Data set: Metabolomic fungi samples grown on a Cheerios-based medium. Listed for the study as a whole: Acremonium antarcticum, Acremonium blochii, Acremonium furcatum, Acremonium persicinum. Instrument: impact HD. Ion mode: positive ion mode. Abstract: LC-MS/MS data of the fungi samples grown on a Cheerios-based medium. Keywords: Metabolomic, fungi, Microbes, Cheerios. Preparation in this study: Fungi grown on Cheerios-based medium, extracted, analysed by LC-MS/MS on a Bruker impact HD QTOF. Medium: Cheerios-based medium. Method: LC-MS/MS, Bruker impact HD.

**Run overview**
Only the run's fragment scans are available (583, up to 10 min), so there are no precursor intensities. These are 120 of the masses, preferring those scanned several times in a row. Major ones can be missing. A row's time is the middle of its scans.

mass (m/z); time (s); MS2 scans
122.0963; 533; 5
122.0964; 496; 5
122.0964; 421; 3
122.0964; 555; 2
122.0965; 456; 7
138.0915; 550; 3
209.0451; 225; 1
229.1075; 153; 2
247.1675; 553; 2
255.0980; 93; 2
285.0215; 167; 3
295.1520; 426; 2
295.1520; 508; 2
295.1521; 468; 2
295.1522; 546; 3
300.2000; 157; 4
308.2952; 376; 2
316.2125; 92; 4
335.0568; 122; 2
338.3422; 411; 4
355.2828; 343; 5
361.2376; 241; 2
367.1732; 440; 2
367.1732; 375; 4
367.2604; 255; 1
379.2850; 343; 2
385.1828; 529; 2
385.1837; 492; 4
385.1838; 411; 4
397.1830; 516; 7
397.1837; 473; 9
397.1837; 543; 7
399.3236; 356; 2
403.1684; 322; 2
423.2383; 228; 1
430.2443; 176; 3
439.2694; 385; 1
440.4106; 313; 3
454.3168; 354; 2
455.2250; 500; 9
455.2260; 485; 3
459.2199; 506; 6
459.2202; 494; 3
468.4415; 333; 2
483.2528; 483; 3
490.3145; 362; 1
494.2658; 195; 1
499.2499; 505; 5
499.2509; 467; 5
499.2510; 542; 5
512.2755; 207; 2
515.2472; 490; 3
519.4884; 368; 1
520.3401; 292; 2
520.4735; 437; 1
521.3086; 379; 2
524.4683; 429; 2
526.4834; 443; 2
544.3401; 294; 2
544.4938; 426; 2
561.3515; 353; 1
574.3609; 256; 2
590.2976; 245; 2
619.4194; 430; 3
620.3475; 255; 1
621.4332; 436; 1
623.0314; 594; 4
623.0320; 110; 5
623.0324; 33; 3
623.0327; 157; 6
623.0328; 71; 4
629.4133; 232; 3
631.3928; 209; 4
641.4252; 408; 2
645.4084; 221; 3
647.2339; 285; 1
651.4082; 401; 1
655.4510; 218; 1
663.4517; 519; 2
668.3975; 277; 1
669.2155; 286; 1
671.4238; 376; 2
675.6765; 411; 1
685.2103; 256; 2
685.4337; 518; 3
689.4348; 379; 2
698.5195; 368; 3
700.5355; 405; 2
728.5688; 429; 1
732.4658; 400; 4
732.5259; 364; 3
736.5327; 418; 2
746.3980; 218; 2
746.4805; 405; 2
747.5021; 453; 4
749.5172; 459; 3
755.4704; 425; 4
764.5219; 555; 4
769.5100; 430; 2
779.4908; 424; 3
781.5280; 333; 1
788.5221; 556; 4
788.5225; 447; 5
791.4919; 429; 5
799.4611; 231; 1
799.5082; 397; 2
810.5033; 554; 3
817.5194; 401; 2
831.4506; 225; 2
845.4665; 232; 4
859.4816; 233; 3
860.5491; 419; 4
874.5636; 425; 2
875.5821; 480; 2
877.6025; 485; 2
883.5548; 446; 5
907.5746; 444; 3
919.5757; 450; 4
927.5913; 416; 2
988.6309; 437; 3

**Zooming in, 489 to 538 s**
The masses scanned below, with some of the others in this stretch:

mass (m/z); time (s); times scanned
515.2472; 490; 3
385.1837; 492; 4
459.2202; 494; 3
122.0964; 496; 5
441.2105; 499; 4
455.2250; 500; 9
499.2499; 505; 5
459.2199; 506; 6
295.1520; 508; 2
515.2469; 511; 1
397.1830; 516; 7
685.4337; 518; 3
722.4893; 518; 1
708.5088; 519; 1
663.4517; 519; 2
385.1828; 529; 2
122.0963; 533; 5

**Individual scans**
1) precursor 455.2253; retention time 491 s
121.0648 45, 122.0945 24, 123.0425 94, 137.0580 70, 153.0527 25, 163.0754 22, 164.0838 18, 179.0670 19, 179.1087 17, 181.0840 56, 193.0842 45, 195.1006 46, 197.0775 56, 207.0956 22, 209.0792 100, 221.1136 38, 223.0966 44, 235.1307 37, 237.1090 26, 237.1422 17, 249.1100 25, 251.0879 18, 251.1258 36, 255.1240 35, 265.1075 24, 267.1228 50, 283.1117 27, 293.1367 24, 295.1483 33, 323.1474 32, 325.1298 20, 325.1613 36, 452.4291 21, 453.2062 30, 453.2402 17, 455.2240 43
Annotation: C21H36NaO9+; most likely C21H36O9 as [M+Na]+. No structure assigned. A better scan would help confirm this. (p = 0.76).
Assigned peaks: m/z 121.0648 C8H9O+; m/z 153.0527 C6H10NaO3+; m/z 163.0754 C10H11O2+; m/z 179.0670 C8H12NaO3+; m/z 195.1006 C11H15O3+; m/z 197.0775 C8H14NaO4+; m/z 221.1136 C11H18NaO3+; m/z 223.0966 C12H15O4+; m/z 237.1090 C11H18NaO4+; m/z 251.0879 C11H16NaO5+; m/z 255.1240 C13H19O5+; m/z 267.1228 C14H19O5+; m/z 293.1367 C14H22NaO5+; m/z 323.1474 C15H24NaO6+; m/z 455.2240 precursor

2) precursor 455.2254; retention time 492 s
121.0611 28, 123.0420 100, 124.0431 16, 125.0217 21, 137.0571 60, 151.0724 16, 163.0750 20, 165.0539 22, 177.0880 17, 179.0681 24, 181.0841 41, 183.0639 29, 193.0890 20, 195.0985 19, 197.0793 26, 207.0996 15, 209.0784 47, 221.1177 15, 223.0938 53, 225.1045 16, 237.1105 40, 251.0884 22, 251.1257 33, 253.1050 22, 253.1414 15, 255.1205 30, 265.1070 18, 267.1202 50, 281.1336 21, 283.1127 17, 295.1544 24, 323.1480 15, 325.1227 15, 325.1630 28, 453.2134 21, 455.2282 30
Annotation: C21H36NaO9+; most likely C21H36O9 as [M+Na]+. No structure assigned. A better scan would help confirm this. (p = 0.74).
Assigned peaks: m/z 121.0611 C6H10NaO+; m/z 151.0724 C7H12NaO2+; m/z 163.0750 C10H11O2+; m/z 165.0539 C9H9O3+; m/z 177.0880 C9H14NaO2+; m/z 179.0681 C8H12NaO3+; m/z 183.0639 C9H11O4+; m/z 195.0985 C9H16NaO3+; m/z 221.1177 C13H17O3+; m/z 223.0938 C10H16NaO4+; m/z 251.0884 C11H16NaO5+; m/z 281.1336 C13H22NaO5+; m/z 283.1127 C12H20NaO6+; m/z 295.1544 C16H23O5+; m/z 323.1480 C15H24NaO6+; m/z 325.1227 C14H22NaO7+; m/z 455.2282 precursor

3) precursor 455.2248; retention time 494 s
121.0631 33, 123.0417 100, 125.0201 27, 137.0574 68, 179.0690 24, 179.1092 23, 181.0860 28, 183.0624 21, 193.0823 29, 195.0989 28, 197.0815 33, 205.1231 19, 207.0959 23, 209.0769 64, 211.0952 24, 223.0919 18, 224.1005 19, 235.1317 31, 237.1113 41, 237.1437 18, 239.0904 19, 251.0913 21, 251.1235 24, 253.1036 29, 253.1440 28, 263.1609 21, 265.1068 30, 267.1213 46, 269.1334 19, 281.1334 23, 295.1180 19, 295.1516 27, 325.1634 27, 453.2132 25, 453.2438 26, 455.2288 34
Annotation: C21H36NaO9+; most likely C21H36O9 as [M+Na]+. No structure assigned. A better scan would help confirm this. (p = 0.75).
Assigned peaks: m/z 121.0631 C6H10NaO+; m/z 125.0201 C4H6NaO3+; m/z 179.0690 C10H11O3+; m/z 181.0860 C10H13O3+; m/z 183.0624 C7H12NaO4+; m/z 193.0823 C9H14NaO3+; m/z 195.0989 C9H16NaO3+; m/z 197.0815 C10H13O4+; m/z 205.1231 C13H17O2+; m/z 223.0919 C10H16NaO4+; m/z 237.1113 C13H17O4+; m/z 237.1437 C12H22NaO3+; m/z 251.1235 C12H20NaO4+; m/z 253.1036 C11H18NaO5+; m/z 253.1440 C14H21O4+; m/z 263.1609 C14H24NaO3+; m/z 269.1334 C12H22NaO5+; m/z 281.1334 C13H22NaO5+; m/z 455.2288 precursor

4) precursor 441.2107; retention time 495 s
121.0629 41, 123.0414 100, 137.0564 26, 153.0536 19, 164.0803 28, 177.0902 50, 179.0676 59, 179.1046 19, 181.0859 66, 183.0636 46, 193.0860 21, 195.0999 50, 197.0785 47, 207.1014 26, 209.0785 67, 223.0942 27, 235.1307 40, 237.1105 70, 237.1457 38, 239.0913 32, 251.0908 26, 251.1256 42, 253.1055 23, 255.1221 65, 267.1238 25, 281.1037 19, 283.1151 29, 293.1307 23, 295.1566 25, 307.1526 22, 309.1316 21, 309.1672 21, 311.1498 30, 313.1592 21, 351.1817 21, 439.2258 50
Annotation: C20H34NaO9+; most likely C20H34O9 as [M+Na]+. No structure assigned. A better scan would help confirm this. (p = 0.71).
Assigned peaks: m/z 121.0629 C6H10NaO+; m/z 153.0536 C8H9O3+; m/z 177.0902 C11H13O2+; m/z 179.0676 C8H12NaO3+; m/z 179.1046 C9H16NaO2+; m/z 181.0859 C10H13O3+; m/z 193.0860 C11H13O3+; m/z 197.0785 C8H14NaO4+; m/z 207.1014 C12H15O3+; m/z 237.1457 C12H22NaO3+; m/z 239.0913 C12H15O5+; m/z 255.1221 C13H19O5+; m/z 267.1238 C14H19O5+; m/z 309.1316 C14H22NaO6+; m/z 309.1672 C15H26NaO5+; m/z 311.1498 C16H23O6+; m/z 313.1592 C14H26NaO6+; m/z 351.1817 C19H27O6+

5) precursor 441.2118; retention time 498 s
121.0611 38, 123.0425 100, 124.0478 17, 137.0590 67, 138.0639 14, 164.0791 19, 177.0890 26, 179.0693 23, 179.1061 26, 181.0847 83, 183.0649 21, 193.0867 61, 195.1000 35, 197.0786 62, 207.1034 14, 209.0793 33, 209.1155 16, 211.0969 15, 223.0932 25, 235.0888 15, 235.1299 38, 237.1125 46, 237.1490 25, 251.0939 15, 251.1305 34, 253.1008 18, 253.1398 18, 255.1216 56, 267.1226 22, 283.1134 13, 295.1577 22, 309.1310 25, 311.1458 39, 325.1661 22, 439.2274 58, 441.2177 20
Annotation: C20H34NaO9+; most likely C20H34O9 as [M+Na]+. No structure assigned. A better scan would help confirm this. (p = 0.74).
Assigned peaks: m/z 121.0611 C6H10NaO+; m/z 177.0890 C9H14NaO2+; m/z 179.0693 C10H11O3+; m/z 179.1061 C11H15O2+; m/z 181.0847 C10H13O3+; m/z 183.0649 C9H11O4+; m/z 193.0867 C11H13O3+; m/z 197.0786 C8H14NaO4+; m/z 211.0969 C11H15O4+; m/z 223.0932 C10H16NaO4+; m/z 235.1299 C12H20NaO3+; m/z 237.1125 C13H17O4+; m/z 237.1490 C14H21O3+; m/z 253.1398 C12H22NaO4+; m/z 267.1226 C14H19O5+; m/z 283.1134 C12H20NaO6+; m/z 309.1310 C14H22NaO6+; m/z 325.1661 C17H25O6+

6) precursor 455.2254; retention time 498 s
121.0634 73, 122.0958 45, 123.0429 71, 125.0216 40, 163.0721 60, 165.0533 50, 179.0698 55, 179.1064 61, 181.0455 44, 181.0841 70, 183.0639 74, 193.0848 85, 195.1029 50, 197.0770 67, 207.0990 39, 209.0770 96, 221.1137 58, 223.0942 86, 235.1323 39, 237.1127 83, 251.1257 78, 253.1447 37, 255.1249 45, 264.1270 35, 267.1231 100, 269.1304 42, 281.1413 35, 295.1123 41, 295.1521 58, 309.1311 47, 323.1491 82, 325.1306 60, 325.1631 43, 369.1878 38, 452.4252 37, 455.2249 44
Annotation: C21H36NaO9+; most likely C21H36O9 as [M+Na]+. No structure assigned. A better scan would help confirm this. (p = 0.85).
Assigned peaks: m/z 125.0216 C4H6NaO3+; m/z 163.0721 C8H12NaO2+; m/z 165.0533 C9H9O3+; m/z 179.0698 C10H11O3+; m/z 179.1064 C11H15O2+; m/z 181.0455 C7H10NaO4+; m/z 183.0639 C9H11O4+; m/z 193.0848 C11H13O3+; m/z 197.0770 C8H14NaO4+; m/z 207.0990 C10H16NaO3+; m/z 221.1137 C11H18NaO3+; m/z 235.1323 C14H19O3+; m/z 237.1127 C13H17O4+; m/z 253.1447 C14H21O4+; m/z 267.1231 C14H19O5+; m/z 295.1123 C13H20NaO6+; m/z 309.1311 C14H22NaO6+; m/z 455.2249 precursor

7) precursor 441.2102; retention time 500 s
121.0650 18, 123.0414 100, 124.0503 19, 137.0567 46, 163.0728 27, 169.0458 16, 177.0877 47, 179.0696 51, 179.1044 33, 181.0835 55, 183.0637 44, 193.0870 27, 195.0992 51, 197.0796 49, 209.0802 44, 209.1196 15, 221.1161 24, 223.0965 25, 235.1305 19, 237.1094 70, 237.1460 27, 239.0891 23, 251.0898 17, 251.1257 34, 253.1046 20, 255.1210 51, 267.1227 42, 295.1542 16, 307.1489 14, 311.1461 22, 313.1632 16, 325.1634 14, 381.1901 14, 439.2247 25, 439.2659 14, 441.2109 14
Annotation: Ion formula probably C20H34NaO9+. A better scan would help confirm this. (p = 0.80).
Assigned peaks: m/z 121.0650 C8H9O+; m/z 163.0728 C8H12NaO2+; m/z 169.0458 C6H10NaO4+; m/z 177.0877 C9H14NaO2+; m/z 179.0696 C10H11O3+; m/z 179.1044 C9H16NaO2+; m/z 181.0835 C8H14NaO3+; m/z 193.0870 C11H13O3+; m/z 195.0992 C9H16NaO3+; m/z 223.0965 C12H15O4+; m/z 237.1094 C11H18NaO4+; m/z 251.0898 C11H16NaO5+; m/z 267.1227 C14H19O5+; m/z 295.1542 C16H23O5+; m/z 307.1489 C15H24NaO5+; m/z 441.2109 precursor

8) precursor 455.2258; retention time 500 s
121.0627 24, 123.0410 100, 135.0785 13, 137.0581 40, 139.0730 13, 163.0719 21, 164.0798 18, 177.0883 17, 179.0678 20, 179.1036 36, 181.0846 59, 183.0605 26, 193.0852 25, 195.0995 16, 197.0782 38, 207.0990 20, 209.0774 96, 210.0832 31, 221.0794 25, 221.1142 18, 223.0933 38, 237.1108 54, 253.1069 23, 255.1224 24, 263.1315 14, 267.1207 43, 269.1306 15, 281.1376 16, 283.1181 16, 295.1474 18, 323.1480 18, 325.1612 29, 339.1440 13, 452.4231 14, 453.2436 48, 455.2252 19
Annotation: C21H36NaO9+; most likely C21H36O9 as [M+Na]+. No structure assigned. A better scan would help confirm this. (p = 0.77).
Assigned peaks: m/z 121.0627 C6H10NaO+; m/z 135.0785 C7H12NaO+; m/z 139.0730 C6H12NaO2+; m/z 163.0719 C8H12NaO2+; m/z 177.0883 C9H14NaO2+; m/z 179.0678 C8H12NaO3+; m/z 179.1036 C9H16NaO2+; m/z 193.0852 C11H13O3+; m/z 197.0782 C8H14NaO4+; m/z 207.0990 C10H16NaO3+; m/z 221.1142 C11H18NaO3+; m/z 223.0933 C10H16NaO4+; m/z 253.1069 C13H17O5+; m/z 255.1224 C13H19O5+; m/z 283.1181 C14H19O6+; m/z 323.1480 C15H24NaO6+; m/z 455.2252 precursor

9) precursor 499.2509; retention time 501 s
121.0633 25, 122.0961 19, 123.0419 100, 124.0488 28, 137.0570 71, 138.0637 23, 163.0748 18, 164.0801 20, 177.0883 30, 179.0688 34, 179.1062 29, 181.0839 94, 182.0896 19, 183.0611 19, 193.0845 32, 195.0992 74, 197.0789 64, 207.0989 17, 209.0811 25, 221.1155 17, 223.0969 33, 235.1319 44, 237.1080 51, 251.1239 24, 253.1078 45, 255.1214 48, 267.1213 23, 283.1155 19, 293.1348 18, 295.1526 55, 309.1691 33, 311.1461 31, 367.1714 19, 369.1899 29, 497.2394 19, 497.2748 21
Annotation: Small ions: 122.0961 C8H12N+. Ranked ion formulas (unconfirmed): C23H40NaO10+ 0.15.

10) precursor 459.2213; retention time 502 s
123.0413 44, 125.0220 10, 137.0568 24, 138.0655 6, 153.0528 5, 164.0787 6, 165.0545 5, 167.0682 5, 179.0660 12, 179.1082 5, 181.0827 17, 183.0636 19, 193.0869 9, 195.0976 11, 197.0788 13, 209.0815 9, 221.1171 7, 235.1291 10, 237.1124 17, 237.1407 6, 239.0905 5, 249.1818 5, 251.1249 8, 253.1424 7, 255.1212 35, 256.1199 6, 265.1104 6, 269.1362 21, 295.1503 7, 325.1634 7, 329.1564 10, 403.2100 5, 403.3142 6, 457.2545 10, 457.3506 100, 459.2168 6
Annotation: Reads as magnesium adduct ion (MgC16H38N3O8Cl+). (p = 0.85)

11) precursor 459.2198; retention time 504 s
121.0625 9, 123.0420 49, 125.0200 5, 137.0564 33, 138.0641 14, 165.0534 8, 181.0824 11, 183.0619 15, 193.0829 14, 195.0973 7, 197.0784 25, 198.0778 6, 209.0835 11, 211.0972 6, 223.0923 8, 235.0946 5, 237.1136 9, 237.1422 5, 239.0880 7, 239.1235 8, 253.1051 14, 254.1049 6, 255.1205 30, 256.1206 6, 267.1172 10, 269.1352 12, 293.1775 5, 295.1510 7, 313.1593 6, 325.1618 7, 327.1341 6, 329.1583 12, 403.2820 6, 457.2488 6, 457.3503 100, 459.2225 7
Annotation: Reads as magnesium adduct ion (MgC16H38N3O8Cl+). (p = 0.85)

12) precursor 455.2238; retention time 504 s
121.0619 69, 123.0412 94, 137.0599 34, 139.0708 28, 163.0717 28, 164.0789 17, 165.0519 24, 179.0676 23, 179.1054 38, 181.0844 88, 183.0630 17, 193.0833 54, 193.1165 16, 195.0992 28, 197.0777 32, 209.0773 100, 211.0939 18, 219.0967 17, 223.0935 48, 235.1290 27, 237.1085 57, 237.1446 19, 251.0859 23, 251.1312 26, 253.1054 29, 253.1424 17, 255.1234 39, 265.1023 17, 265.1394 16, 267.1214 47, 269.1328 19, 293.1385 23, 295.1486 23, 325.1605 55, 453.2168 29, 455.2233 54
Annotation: C21H36NaO9+; most likely C21H36O9 as [M+Na]+. No structure assigned. A better scan would help confirm this. (p = 0.84).
Assigned peaks: m/z 121.0619 C6H10NaO+; m/z 163.0717 C8H12NaO2+; m/z 165.0519 C7H10NaO3+; m/z 179.0676 C8H12NaO3+; m/z 179.1054 C11H15O2+; m/z 183.0630 C7H12NaO4+; m/z 193.0833 C9H14NaO3+; m/z 195.0992 C9H16NaO3+; m/z 197.0777 C8H14NaO4+; m/z 211.0939 C9H16NaO4+; m/z 223.0935 C10H16NaO4+; m/z 235.1290 C12H20NaO3+; m/z 237.1085 C11H18NaO4+; m/z 237.1446 C12H22NaO3+; m/z 255.1234 C13H19O5+; m/z 265.1023 C12H18NaO5+; m/z 265.1394 C13H22NaO4+; m/z 295.1486 C14H24NaO5+; m/z 325.1605 C15H26NaO6+

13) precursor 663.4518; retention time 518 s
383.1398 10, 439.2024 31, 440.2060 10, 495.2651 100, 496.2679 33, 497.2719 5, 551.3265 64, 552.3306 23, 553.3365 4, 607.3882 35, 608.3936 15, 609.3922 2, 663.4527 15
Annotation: [M+H]+ of Tris(2,4-di-tert-butylphenyl)phosphate (C42H63O4P); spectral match. c1(C(C)(C)C)cc(C(C)(C)C)ccc1OP(=O)(Oc1ccc(C(C)(C)C)cc1C(C)(C)C)Oc1ccc(C(C)(C)C)cc1C(C)(C)C.
Assigned peaks: m/z 383.1398 C22H24O4P+; m/z 439.2024 C26H32O4P+; m/z 495.2651 C30H40O4P+; m/z 551.3265 C34H48O4P+; m/z 607.3882 C38H56O4P+ (loss of C4H8); m/z 663.4527 precursor

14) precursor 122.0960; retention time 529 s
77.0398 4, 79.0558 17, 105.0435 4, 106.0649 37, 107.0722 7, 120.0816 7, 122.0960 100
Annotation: C8H12N+; most likely C8H11N as [M+H]+. No structure assigned. (p = 0.98).
Assigned peaks: m/z 106.0649 C7H8N+ (loss of CH4); m/z 122.0960 precursor
Chance of each structure for C8H11N [M+H]+: 38% 2,4,6-Trimethylpyridine, Cc1cc(C)nc(C)c1; 4% 2,3,6-trimethylpyridine, Cc1ccc(C)c(C)n1; 58% something else

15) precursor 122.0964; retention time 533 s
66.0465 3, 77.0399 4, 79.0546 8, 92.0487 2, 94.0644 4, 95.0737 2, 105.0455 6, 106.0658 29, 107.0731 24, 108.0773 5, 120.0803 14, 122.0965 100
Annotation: Composition C8H12N+; not identified further. (p = 1.00). Class: Pyridines and derivatives.
Assigned peaks: m/z 79.0546 C6H7+ (loss of C2H5N); m/z 92.0487 C6H6N+ (loss of C2H6); m/z 94.0644 C6H8N+ (loss of C2H4); m/z 106.0658 C7H8N+ (loss of CH4); m/z 122.0965 precursor

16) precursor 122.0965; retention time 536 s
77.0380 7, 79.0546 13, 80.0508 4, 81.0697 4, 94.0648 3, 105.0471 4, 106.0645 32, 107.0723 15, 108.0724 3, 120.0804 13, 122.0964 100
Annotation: Composition C8H12N+; not identified further. (p = 0.92).
Assigned peaks: m/z 77.0380 C6H5+ (loss of C2H7N); m/z 79.0546 C6H7+ (loss of C2H5N); m/z 81.0697 C6H9+ (loss of C2H3N); m/z 94.0648 C6H8N+ (loss of C2H4); m/z 106.0645 C7H8N+ (loss of CH4); m/z 122.0964 precursor

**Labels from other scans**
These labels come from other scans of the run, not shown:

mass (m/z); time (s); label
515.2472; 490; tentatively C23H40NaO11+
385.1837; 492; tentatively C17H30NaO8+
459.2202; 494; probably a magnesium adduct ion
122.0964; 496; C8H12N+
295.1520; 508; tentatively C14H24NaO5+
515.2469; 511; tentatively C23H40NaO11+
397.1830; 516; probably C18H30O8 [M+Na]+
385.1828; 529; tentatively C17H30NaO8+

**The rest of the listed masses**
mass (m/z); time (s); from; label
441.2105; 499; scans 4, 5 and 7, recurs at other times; probably C20H34O9 [M+Na]+ (perhaps background, or a peak's tail)
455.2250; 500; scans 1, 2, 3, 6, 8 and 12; probably C21H36O9 [M+Na]+
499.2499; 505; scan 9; unassigned
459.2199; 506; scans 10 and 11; probably a magnesium adduct ion
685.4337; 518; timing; probably [M+Na]+ of the molecule that gives 663.4517 (putatively Tris(2,4-di-tert-butylphenyl)phosphate), usually a lab contaminant
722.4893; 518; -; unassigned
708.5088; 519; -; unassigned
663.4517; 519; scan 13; putatively Tris(2,4-di-tert-butylphenyl)phosphate, C42H63O4P [M+H]+, usually a lab contaminant
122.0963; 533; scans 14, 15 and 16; probably C8H11N [M+H]+

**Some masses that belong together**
- At 519 s, 2 masses probably come from one molecule, putatively Tris(2,4-di-tert-butylphenyl)phosphate (C42H63O4P), usually a lab contaminant: 663.4517 [M+H]+ and 685.4337 [M+Na]+.